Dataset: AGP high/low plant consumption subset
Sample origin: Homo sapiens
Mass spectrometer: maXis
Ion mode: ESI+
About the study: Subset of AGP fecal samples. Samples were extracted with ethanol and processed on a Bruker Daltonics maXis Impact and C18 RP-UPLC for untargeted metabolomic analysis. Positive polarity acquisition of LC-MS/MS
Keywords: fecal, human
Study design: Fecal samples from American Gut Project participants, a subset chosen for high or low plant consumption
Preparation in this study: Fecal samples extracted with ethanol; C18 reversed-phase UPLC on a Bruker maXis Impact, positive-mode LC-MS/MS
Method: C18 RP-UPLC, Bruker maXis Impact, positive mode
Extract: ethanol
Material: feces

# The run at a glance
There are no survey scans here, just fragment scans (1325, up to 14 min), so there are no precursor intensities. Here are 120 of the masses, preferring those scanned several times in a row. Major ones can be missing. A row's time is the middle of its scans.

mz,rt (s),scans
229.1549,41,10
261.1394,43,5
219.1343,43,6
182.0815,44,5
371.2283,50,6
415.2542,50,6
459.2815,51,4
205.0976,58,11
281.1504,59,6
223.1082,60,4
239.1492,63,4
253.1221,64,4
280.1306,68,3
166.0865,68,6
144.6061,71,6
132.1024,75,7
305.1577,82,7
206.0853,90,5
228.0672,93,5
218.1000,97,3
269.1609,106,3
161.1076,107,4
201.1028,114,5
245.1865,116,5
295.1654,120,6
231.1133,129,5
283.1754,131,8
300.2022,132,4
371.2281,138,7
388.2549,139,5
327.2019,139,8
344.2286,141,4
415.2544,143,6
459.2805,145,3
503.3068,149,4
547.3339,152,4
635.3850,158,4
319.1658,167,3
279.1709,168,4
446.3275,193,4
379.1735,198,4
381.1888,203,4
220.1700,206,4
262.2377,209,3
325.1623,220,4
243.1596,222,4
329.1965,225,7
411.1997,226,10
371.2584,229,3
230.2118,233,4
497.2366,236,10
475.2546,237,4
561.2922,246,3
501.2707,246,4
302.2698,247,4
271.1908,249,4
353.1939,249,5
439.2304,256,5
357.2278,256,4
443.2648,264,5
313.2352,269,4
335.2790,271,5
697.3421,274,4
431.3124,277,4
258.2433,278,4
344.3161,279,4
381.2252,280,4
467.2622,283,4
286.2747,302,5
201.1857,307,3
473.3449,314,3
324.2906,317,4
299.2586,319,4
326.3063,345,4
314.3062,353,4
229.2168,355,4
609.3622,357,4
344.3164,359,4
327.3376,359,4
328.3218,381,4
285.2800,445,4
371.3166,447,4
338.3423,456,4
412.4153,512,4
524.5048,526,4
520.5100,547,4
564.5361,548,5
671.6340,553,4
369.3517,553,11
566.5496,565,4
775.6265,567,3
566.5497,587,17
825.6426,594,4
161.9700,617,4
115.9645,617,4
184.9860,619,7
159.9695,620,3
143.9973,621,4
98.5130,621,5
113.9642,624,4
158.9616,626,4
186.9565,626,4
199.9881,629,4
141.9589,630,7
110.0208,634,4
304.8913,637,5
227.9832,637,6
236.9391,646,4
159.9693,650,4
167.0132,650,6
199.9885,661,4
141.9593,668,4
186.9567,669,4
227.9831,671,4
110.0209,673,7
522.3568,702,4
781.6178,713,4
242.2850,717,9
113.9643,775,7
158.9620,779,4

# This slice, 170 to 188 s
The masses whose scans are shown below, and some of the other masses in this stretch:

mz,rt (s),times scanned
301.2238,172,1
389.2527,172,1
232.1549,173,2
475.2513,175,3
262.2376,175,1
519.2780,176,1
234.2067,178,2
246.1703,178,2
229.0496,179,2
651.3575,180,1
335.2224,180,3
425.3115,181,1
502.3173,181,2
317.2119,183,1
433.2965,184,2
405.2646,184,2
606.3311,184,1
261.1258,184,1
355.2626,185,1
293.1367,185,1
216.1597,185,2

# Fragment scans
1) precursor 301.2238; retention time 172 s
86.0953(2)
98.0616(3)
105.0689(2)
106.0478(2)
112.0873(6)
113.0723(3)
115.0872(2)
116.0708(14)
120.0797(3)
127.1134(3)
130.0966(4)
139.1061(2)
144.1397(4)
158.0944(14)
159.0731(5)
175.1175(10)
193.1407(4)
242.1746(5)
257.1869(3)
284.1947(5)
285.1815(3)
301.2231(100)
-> Ion C14H29N4O3+, likely [M+H]+ of C14H28N4O3; structure open.

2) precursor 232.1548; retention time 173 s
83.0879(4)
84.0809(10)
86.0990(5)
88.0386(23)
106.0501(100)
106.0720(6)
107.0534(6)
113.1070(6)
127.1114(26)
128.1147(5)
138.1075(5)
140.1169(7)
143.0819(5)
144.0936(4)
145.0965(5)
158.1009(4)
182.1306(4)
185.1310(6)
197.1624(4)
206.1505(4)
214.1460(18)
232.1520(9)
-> The ion is C11H22NO4+. A better scan would help confirm this. Confidence 0.97.

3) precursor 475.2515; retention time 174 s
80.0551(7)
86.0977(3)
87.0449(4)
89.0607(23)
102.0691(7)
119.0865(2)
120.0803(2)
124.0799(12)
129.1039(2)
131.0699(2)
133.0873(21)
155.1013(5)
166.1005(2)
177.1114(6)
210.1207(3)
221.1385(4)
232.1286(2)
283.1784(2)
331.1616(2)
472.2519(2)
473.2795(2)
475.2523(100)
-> Fragments with one fitting formula: 120.0803 C8H10N+, 119.0865 C9H11+, 87.0449 C4H7O2+. No formula scored well. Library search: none.

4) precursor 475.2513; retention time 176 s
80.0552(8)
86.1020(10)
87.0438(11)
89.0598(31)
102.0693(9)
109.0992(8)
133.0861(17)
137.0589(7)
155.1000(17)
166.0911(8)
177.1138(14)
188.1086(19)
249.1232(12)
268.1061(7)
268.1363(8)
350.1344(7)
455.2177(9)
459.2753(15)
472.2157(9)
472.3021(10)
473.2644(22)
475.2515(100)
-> Fragments with one fitting formula: 133.0861 C6H13O3+, 89.0598 C4H9O2+, 87.0438 C4H7O2+. No formula scored well. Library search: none.

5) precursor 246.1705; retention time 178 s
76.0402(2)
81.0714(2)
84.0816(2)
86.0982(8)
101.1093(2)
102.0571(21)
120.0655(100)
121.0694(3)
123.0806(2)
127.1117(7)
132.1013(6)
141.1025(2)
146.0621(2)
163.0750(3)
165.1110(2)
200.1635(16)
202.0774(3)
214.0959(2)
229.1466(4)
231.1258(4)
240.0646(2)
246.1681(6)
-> Fragments with one fitting formula: 120.0655 C4H10NO3+. Ranked ion formulas (unconfirmed): C12H24NO4+ 0.85. The first would be C12H23NO4 as [M+H]+. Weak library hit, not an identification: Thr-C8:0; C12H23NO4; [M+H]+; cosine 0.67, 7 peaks.

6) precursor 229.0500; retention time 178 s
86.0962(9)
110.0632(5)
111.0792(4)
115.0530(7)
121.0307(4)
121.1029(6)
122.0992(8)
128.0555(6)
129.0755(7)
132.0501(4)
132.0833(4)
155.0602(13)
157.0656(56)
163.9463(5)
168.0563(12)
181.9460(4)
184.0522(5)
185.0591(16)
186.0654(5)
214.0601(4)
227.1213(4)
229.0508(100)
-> No formula scored well. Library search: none.

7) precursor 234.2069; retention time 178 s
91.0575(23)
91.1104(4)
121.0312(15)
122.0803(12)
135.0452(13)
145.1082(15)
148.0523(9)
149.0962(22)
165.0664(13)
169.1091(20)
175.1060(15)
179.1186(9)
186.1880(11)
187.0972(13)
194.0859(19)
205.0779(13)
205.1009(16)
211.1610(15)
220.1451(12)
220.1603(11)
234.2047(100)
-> No formula scored well. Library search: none.

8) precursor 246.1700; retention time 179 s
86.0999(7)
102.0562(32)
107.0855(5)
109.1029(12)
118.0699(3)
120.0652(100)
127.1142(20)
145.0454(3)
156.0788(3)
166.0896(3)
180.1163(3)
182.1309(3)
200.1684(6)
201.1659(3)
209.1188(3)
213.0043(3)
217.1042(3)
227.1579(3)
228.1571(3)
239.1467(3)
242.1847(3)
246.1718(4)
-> Tentative composition C12H24NO4+. The call may need more than this one scan. Confidence 0.69.

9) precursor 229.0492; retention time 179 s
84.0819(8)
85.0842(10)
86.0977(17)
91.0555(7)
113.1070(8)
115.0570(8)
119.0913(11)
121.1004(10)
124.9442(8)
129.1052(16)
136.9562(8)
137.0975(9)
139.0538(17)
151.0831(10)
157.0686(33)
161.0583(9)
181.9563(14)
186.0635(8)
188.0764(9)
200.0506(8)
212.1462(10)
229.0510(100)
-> No formula scored well. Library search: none.

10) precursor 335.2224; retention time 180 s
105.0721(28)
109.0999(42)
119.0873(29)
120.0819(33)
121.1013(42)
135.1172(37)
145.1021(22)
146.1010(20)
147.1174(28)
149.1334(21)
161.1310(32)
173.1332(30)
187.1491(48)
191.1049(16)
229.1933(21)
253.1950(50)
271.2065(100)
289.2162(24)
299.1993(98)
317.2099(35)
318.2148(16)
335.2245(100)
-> Neutral losses: CH2O2 to 289.2162, CH2O2 + H2O to 271.2065. Fragments with one fitting formula: 173.1332 C13H17+, 147.1174 C11H15+, 145.1021 C11H13+, 135.1172 C10H15+, 121.1013 C9H13+. No formula scored well. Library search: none.

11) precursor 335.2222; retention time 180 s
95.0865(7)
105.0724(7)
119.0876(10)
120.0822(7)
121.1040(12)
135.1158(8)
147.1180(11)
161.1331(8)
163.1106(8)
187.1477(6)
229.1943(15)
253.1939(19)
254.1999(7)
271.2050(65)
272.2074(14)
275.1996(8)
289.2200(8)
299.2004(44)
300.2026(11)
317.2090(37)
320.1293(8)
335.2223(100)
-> Neutral losses: 2 H2O to 299.2004. Fragments with one fitting formula: 161.1331 C12H17+. No formula scored well. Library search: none.

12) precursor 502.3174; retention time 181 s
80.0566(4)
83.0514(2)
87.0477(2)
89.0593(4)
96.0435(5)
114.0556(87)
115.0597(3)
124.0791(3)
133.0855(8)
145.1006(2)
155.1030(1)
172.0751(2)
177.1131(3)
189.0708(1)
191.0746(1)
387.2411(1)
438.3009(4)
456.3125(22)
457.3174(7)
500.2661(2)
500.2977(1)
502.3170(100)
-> Neutral losses: CH2O2 to 456.3125. Tentative composition C29H44NO6+. Confidence 0.50.

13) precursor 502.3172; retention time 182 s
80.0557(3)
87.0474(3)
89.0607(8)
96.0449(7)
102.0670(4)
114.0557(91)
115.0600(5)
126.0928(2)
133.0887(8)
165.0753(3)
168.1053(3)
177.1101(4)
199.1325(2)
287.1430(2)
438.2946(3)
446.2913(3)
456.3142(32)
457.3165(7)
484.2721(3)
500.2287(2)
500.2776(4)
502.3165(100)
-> Tentative composition C29H44NO6+. A better scan would help confirm this. Confidence 0.78.

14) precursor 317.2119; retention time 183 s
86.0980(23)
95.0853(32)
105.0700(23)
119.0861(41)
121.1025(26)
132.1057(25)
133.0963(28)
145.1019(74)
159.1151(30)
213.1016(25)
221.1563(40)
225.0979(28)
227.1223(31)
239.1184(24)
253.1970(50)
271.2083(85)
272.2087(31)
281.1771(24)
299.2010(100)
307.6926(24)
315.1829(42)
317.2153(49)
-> Neutral losses: H2O to 299.2010, CH2O2 + H2O to 253.1970. Fragments with one fitting formula: 145.1019 C11H13+, 119.0861 C9H11+, 105.0700 C8H9+, 95.0853 C7H11+. No formula scored well. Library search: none.

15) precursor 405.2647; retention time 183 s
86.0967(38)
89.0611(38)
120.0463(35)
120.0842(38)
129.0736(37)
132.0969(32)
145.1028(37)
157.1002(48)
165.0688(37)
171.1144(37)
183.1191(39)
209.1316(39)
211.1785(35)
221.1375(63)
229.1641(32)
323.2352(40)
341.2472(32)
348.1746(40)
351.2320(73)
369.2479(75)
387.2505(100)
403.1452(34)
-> Fragments with one fitting formula: 86.0967 C5H12N+. No formula scored well. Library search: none.

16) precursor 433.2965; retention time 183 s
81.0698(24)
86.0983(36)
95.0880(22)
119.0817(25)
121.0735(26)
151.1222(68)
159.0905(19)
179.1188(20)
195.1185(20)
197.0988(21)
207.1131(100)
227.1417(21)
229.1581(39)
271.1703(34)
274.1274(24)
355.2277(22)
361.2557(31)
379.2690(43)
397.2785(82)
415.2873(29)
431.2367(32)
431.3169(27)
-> Neutral losses: H2O to 415.2873. Fragments with one fitting formula: 119.0817 C4H11N2O2+, 81.0698 C6H9+. No formula scored well. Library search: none.

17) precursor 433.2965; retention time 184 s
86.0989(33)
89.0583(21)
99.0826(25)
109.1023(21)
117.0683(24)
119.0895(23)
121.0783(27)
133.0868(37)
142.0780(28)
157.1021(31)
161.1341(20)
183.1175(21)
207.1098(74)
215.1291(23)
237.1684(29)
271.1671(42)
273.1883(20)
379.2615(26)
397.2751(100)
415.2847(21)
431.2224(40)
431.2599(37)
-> Neutral losses: 2 H2O to 397.2751. Fragments with one fitting formula: 157.1021 C12H13+, 133.0868 C6H13O3+. No formula scored well. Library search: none.

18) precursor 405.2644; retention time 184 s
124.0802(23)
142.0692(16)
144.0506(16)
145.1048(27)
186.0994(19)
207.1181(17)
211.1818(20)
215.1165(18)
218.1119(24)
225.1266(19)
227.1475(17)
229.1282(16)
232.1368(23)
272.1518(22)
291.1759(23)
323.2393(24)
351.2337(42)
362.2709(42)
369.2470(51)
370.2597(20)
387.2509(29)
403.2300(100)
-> Neutral losses: 3 H2O to 351.2337. Tentative composition C24H37O5+. Much of the strong signal is not assigned to this ion.

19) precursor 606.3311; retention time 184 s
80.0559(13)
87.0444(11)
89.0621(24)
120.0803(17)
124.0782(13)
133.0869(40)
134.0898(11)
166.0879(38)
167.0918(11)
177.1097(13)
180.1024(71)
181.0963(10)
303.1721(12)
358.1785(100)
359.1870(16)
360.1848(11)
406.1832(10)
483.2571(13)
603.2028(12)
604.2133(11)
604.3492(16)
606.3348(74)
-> Fragments with one fitting formula: 133.0869 C6H13O3+, 120.0803 C8H10N+, 87.0444 C4H7O2+. No formula scored well. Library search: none.

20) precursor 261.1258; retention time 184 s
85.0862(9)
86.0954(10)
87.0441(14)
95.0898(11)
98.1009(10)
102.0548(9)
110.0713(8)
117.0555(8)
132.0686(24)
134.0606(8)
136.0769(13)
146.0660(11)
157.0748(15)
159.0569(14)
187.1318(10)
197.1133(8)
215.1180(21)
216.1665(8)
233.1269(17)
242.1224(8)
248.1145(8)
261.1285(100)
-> Fragments with one fitting formula: 117.0555 C5H9O3+, 102.0548 C4H8NO2+, 87.0441 C4H7O2+. No formula scored well. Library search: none.

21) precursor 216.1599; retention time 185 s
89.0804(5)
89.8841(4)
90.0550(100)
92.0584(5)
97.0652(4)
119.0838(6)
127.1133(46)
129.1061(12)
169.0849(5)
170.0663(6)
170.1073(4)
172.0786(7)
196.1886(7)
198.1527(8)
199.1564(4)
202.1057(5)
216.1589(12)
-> Tentative composition C11H22NO3+. A better scan would help confirm this. Confidence 0.73.

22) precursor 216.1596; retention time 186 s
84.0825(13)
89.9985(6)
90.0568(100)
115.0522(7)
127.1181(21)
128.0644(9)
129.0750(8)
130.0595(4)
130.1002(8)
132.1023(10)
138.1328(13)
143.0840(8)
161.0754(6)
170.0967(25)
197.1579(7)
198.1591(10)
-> Tentative composition C11H22NO3+. Much of the strong signal is not assigned to this ion.

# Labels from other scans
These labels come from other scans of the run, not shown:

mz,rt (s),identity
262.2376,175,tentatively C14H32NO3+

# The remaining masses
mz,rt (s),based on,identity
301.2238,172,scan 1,probably C14H28N4O3 [M+H]+
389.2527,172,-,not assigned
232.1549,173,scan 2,probably C11H22NO4+
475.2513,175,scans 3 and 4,not assigned
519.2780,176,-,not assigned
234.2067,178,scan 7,not assigned
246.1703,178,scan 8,tentatively C12H24NO4+
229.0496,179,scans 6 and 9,not assigned
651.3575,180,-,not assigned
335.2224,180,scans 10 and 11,not assigned
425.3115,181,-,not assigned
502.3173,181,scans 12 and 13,tentatively C29H44NO6+
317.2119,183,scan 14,not assigned
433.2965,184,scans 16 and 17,not assigned
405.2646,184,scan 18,tentatively C24H37O5+ (the spectrum may be mixed)
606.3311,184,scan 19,not assigned
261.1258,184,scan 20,not assigned
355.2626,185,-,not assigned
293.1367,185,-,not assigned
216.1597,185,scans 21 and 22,tentatively C11H22NO3+